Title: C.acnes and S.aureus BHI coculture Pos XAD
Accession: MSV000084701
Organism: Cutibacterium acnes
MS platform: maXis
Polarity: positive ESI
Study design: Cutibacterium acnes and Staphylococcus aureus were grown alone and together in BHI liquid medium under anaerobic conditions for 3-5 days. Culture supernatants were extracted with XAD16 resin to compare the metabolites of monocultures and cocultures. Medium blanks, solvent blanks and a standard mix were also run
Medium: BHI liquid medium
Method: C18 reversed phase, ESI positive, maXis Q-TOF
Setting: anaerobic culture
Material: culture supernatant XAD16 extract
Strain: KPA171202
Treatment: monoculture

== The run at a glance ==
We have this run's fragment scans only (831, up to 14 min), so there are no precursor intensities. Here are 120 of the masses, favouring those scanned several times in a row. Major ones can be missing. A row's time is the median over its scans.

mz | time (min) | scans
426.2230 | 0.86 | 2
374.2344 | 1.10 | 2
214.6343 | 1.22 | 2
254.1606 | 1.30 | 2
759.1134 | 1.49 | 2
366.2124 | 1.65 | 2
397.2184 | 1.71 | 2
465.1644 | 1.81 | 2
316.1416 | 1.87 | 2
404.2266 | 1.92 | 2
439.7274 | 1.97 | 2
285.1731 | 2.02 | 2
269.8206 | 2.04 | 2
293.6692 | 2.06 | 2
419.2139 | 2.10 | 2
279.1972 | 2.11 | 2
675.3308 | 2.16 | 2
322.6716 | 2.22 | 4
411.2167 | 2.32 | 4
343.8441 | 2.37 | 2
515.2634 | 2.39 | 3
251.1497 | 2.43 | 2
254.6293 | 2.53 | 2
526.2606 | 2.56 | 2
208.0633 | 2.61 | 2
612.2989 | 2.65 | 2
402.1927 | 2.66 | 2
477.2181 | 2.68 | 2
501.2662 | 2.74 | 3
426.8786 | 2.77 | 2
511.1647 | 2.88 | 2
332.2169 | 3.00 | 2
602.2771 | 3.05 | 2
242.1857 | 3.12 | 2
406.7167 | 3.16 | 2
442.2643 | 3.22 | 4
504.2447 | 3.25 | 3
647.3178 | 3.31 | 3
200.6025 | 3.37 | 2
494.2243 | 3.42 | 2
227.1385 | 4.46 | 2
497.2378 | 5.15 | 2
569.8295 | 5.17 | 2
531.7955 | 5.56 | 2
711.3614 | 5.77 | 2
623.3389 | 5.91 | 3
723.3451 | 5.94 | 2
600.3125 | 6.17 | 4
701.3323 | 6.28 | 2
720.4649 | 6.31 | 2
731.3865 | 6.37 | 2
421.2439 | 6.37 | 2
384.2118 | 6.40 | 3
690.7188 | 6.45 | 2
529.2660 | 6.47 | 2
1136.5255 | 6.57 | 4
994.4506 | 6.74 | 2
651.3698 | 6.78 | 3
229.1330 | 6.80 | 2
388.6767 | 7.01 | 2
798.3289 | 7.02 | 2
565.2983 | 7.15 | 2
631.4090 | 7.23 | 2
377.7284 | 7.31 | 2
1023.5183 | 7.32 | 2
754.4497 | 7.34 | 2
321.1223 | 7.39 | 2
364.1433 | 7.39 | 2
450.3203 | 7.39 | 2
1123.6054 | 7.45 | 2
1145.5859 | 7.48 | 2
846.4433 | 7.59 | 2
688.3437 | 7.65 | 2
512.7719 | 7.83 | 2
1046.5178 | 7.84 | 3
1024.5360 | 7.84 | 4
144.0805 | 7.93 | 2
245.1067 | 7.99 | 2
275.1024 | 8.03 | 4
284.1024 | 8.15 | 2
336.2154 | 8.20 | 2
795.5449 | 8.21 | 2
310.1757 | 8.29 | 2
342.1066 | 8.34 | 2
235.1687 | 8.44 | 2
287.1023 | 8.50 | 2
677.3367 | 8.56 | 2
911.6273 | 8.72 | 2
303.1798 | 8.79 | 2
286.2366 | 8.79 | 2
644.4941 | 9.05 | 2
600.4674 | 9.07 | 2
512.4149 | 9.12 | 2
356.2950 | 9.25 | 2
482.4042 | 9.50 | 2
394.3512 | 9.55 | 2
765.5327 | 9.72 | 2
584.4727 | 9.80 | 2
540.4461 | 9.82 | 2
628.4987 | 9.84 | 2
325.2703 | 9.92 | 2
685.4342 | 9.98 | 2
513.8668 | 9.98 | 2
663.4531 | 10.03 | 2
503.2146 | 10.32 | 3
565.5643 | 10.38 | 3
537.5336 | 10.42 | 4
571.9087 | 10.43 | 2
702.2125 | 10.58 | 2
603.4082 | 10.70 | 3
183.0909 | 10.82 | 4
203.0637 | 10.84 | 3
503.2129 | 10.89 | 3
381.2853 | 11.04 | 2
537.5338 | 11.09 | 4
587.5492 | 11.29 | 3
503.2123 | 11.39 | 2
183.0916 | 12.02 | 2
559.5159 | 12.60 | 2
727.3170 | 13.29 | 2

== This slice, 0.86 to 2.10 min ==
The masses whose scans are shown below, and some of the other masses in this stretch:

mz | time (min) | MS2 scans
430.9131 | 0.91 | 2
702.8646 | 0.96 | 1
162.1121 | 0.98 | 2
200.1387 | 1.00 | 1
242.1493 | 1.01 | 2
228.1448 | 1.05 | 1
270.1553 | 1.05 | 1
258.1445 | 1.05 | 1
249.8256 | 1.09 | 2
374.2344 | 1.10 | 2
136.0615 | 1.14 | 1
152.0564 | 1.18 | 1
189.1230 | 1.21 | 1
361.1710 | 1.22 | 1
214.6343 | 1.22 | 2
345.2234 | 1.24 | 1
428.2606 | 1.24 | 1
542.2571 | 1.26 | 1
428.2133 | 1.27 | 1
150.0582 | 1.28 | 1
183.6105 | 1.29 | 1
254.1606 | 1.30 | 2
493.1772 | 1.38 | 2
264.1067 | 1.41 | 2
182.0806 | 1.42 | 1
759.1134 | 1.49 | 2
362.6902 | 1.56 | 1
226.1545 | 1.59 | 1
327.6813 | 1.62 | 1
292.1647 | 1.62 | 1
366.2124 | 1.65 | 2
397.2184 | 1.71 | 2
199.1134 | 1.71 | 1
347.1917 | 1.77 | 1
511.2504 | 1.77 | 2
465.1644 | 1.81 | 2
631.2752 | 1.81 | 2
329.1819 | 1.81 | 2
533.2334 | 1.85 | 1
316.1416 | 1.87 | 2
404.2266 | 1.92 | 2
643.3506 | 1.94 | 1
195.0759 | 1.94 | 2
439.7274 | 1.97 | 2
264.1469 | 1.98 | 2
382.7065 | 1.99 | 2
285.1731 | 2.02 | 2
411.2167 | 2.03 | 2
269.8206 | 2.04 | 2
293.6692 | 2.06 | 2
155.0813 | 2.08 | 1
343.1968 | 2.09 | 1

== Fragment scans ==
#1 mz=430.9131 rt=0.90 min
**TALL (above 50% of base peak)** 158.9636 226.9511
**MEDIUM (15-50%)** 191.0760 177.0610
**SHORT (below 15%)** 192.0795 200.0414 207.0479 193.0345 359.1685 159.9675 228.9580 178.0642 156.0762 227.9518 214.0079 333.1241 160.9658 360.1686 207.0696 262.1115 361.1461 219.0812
Likely salt cluster ion. (p = 0.95)

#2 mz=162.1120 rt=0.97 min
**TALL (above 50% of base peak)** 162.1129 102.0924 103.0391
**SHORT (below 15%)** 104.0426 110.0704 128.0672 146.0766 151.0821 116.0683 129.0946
Ion formula C7H16NO3+; adduct and structure open. A better scan would help confirm this.

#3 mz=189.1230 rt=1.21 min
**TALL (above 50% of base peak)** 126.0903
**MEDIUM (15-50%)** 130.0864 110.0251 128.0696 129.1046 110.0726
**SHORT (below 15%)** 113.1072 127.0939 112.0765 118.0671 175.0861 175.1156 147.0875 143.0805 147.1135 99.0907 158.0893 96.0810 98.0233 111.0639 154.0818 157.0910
Ion C8H17N2O3+, likely [M+H]+ of C8H16N2O3; structure open. (p = 0.90). Class: Carboxylic acids and derivatives.
Chance of each structure for C8H16N2O3 [M+H]+:
N-alpha-acetyllysine, CC(=O)NC(CCCCN)C(=O)O: 26%
CC(=O)NCCCC(N)CC(=O)O: 4%
something else: 70%
Peaks:
147.1135 C6H15N2O2+
143.0805 C6H11N2O2+
130.0864 C6H12NO2+
128.0696 C6H10NO2+
126.0903 C7H12NO+
113.1072 C6H13N2+
99.0907 C5H11N2+
98.0233 C4H4NO2+
96.0810 C6H10N+

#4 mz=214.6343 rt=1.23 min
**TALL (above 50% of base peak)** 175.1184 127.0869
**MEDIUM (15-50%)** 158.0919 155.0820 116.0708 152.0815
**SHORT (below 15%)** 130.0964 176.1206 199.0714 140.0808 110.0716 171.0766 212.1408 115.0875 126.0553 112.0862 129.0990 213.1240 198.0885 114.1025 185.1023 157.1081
No formula scored well. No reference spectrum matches.

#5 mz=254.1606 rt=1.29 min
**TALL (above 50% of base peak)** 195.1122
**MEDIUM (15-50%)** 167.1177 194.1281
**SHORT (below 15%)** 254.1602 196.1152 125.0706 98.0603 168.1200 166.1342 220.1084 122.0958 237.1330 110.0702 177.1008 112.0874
[M+H]+ of C11H19N5O2; a weak lead is Verpacamide A, NC(N)=NCCCC1NC(=O)C2CCCN2C1=O or something close to it. (p = 0.59).
Peaks:
254.1602 precursor
195.1122 C10H15N2O2+
194.1281 C10H16N3O+
167.1177 C9H15N2O+
166.1342 C9H16N3+
125.0706 C6H9N2O+
98.0603 C5H8NO+

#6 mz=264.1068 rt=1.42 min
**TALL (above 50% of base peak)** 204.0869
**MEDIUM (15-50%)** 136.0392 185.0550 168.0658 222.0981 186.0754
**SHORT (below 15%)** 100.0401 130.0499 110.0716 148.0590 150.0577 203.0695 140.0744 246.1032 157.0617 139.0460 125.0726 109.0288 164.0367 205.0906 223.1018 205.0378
Best ion formula, uncertain: C10H18NO7+. (p = 0.78).
Peaks:
222.0981 C8H16NO6+
204.0869 C8H14NO5+
186.0754 C8H12NO4+
168.0658 C8H10NO3+
136.0392 C7H6NO2+
130.0499 C5H8NO3+
109.0288 C6H5O2+
100.0401 C4H6NO2+

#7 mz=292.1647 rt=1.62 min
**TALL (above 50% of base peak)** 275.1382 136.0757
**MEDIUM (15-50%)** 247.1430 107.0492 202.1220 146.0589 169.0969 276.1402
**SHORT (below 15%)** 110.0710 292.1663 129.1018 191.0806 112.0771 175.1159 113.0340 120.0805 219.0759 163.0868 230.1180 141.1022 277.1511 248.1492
Ion formula C15H22N3O3+; adduct and structure open. (p = 0.98).
Peaks:
292.1663 precursor
275.1382 C15H19N2O3+
247.1430 C14H19N2O2+
230.1180 C14H16NO2+
219.0759 C11H11N2O3+
202.1220 C13H16NO+
191.0806 C10H11N2O2+
169.0969 C8H13N2O2+
163.0868 C9H11N2O+
146.0589 C9H8NO+
141.1022 C7H13N2O+
136.0757 C8H10NO+
129.1018 C6H13N2O+
120.0805 C8H10N+
113.0340 C4H5N2O2+
110.0710 C5H8N3+
107.0492 C7H7O+

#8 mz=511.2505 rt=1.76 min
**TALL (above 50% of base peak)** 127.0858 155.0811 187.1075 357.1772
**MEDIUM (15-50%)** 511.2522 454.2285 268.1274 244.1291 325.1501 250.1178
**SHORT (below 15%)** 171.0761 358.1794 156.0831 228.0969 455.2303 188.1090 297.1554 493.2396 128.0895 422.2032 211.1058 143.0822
[M+H]+ of C22H34N6O8; a weak lead is CC(NC(=O)C1CCCN1C(=O)CNC(=O)C1CC(O)CN1C(=O)C1CCCN1C(=O)CN)C(=O)O or something close to it. (p = 0.57). Class: Polypeptides.
Peaks:
511.2522 precursor
493.2396 C22H33N6O7+
454.2285 C20H32N5O7+
422.2032 C19H28N5O6+
357.1772 C15H25N4O6+
325.1501 C14H21N4O5+
250.1178 C12H16N3O3+
244.1291 C10H18N3O4+
228.0969 C9H14N3O4+
187.1075 C8H15N2O3+
171.0761 C7H11N2O3+
155.0811 C7H11N2O2+
143.0822 C6H11N2O2+
127.0858 C6H11N2O+

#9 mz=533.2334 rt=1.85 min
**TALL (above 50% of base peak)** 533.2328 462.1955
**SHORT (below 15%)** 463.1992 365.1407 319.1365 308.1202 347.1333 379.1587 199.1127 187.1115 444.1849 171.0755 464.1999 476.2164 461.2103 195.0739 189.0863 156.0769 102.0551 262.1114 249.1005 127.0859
Appears at about the same time as scan 8, and together they fit one molecule, C22H34N6O8, as [M+H]+ there and [M+Na]+ here. Likely CC(NC(=O)C1CCCN1C(=O)CNC(=O)C1CC(O)CN1C(=O)C1CCCN1C(=O)CN)C(=O)O or a close isomer (C22H34N6O8, [M+Na]+). (p = 0.73)

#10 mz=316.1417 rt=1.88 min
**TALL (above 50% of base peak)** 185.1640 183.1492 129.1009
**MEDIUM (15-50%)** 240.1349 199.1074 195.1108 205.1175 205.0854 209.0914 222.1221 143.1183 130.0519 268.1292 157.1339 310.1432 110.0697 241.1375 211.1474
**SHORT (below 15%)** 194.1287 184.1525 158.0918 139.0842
Small ions: 158.0918 C6H12N3O2+, 157.1339 C8H17N2O+, 143.1183 C7H15N2O+. No formula scored well. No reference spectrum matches.

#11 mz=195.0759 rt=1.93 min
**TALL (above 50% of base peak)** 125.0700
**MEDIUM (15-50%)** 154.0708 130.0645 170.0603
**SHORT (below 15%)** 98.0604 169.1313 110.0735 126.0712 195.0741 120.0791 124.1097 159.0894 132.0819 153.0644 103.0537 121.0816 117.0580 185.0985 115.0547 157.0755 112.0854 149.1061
Ion C9H11N2O3+, likely [M+H]+ of C9H10N2O3; structure open. A better scan would help confirm this. (p = 0.78).
Peaks:
195.0741 precursor
125.0700 C6H9N2O+
103.0537 C8H7+
98.0604 C5H8NO+

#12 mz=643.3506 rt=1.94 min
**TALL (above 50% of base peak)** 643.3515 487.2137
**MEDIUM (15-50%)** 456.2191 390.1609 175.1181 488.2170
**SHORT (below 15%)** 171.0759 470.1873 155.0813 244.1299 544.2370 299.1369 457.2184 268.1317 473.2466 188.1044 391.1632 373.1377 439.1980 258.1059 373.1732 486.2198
Best ion formula, uncertain: C26H47N10O9+. (p = 0.77).
Peaks:
643.3515 precursor
544.2370 C19H32N10O9+•
487.2137 C19H31N6O9+
470.1873 C19H28N5O9+
390.1609 C14H24N5O8+
175.1181 C6H15N4O2+
171.0759 C7H11N2O3+
155.0813 C7H11N2O2+

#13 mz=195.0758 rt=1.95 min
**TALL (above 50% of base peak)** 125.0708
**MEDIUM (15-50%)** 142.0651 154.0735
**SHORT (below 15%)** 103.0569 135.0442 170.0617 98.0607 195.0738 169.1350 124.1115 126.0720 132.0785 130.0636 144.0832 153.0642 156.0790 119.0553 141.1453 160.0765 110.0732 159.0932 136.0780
Ion C9H11N2O3+, likely [M+H]+ of C9H10N2O3; structure open. A better scan would help confirm this. (p = 0.78).
Peaks:
195.0738 precursor
154.0735 C7H10N2O2+•
135.0442 C8H7O2+
125.0708 C6H9N2O+
98.0607 C5H8NO+

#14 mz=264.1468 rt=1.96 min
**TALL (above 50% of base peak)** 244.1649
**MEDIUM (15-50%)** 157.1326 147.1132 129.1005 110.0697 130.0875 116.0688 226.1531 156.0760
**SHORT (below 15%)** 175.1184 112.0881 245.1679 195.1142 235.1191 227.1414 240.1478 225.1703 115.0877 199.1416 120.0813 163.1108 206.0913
Small ions: 120.0813 C8H10N+. No formula scored well. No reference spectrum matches.

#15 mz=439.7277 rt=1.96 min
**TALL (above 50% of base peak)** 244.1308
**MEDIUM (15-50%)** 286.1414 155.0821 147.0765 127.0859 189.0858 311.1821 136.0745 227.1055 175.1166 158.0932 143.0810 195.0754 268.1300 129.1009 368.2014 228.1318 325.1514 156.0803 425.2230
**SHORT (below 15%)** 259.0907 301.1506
Small ions: 156.0803 C11H10N+, 143.0810 C6H11N2O2+. No formula scored well. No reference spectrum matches.

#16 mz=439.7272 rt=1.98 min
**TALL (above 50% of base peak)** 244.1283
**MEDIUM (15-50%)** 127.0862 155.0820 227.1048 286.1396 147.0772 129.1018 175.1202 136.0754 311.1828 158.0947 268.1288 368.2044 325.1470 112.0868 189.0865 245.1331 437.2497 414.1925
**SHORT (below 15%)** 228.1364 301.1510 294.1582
No formula scored well. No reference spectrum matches.

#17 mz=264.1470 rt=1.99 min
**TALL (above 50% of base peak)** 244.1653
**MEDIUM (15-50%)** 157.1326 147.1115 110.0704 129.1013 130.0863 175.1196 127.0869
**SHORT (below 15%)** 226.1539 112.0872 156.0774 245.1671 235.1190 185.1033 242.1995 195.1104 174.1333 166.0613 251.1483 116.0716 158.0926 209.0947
Small ions: 147.1115 C6H15N2O2+, 130.0863 C6H12NO2+, 127.0869 C6H11N2O+, 110.0704 C5H8N3+. No formula scored well. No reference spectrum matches.

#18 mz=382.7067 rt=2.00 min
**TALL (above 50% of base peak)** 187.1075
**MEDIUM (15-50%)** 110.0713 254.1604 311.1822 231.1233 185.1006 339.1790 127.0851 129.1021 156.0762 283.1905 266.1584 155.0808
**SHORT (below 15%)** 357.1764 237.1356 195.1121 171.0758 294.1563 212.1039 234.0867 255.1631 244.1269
Small ions: 171.0758 C7H11N2O3+. No formula scored well. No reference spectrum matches.

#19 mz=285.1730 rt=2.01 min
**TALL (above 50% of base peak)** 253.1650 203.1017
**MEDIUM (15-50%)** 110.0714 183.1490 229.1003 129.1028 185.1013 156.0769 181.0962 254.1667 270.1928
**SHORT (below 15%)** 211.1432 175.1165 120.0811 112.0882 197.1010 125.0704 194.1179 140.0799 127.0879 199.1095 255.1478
Small ions: 129.1028 C6H13N2O+, 120.0811 C8H10N+. No formula scored well. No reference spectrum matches.

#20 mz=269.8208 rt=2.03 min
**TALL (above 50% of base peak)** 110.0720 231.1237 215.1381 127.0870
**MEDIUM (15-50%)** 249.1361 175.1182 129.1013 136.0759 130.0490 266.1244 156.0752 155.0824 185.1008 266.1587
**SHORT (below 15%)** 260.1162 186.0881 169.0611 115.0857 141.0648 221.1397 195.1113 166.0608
No formula scored well. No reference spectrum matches.

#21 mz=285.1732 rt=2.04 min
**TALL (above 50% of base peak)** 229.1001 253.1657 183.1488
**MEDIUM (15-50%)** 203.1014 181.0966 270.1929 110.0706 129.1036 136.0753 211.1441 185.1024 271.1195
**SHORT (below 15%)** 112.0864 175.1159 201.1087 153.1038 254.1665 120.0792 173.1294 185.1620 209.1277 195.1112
Small ions: 112.0864 C5H10N3+, 110.0706 C5H8N3+. No formula scored well. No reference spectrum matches.

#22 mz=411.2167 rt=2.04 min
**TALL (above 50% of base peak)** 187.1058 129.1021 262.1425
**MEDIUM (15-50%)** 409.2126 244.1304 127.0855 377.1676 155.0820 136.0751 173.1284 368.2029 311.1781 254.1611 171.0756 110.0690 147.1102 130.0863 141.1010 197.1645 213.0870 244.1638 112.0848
Small ions: 171.0756 C7H11N2O3+, 130.0863 C6H12NO2+. No formula scored well. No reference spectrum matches.

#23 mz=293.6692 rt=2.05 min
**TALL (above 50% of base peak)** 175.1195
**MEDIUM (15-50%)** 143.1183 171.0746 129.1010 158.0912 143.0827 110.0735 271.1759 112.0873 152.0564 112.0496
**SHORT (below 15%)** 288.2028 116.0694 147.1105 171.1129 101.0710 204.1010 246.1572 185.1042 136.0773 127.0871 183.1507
No formula scored well. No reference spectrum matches.

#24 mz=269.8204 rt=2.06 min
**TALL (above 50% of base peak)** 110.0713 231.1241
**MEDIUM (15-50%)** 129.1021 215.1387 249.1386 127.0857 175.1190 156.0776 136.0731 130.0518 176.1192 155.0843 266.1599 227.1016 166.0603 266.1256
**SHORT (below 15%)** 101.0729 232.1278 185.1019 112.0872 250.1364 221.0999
No formula scored well. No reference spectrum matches.

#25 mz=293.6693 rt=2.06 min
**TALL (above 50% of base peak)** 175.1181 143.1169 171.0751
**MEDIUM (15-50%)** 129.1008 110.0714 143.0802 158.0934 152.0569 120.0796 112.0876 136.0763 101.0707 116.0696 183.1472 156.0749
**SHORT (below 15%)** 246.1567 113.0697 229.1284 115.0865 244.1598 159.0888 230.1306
No formula scored well. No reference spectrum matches.

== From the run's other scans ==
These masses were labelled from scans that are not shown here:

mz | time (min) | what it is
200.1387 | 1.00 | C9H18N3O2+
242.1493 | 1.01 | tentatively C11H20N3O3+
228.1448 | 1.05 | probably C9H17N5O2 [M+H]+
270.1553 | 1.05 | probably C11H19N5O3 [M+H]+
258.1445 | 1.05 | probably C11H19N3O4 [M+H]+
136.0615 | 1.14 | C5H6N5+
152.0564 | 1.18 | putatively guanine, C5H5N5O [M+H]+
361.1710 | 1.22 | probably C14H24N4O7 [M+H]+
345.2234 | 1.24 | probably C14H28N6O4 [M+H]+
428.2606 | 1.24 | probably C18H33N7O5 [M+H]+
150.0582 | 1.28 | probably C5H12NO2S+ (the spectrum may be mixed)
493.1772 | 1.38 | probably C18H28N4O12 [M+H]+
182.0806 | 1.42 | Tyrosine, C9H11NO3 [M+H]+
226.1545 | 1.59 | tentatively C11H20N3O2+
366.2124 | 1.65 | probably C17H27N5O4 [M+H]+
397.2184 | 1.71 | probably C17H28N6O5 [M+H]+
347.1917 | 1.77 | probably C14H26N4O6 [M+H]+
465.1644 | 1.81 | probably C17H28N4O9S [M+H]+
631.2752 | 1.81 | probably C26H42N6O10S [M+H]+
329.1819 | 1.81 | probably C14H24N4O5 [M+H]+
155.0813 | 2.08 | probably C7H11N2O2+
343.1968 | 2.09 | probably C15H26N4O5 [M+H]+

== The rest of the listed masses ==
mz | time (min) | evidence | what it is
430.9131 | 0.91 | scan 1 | probably a salt cluster ion
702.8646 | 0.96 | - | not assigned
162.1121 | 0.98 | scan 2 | probably C7H16NO3+
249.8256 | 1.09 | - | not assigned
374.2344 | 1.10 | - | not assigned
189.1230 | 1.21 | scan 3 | probably C8H16N2O3 [M+H]+
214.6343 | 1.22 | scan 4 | not assigned
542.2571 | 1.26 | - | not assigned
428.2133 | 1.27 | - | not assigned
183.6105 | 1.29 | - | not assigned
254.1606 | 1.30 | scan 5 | tentatively Verpacamide A or an isomer, C11H19N5O2 [M+H]+
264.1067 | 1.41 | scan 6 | tentatively C10H18NO7+
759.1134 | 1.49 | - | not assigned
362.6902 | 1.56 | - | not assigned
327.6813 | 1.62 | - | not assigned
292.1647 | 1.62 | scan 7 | C15H22N3O3+
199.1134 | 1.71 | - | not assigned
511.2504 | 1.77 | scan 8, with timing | probably [M+H]+ of the molecule that gives 533.2334 (C22H34N6O8)
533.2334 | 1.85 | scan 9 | likely CC(NC(=O)C1CCCN1C(=O)CNC(=O)C1CC(O)CN1C(=O)C1CCCN1C(=O)CN)C(=O)O or an isomer, C22H34N6O8 [M+Na]+
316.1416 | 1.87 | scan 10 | not assigned
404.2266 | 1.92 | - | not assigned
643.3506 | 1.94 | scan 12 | tentatively C26H47N10O9+
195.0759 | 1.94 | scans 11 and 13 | probably C9H10N2O3 [M+H]+
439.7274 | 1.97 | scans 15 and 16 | not assigned
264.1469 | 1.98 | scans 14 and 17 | not assigned
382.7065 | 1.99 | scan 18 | not assigned
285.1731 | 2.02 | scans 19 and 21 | not assigned
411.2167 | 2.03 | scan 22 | not assigned
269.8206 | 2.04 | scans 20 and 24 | not assigned
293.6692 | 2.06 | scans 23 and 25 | not assigned

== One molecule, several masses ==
- At 1.85 min, 2 masses probably come from one molecule, likely CC(NC(=O)C1CCCN1C(=O)CNC(=O)C1CC(O)CN1C(=O)C1CCCN1C(=O)CN)C(=O)O or an isomer (C22H34N6O8): 533.2334 [M+Na]+ and 511.2504 [M+H]+.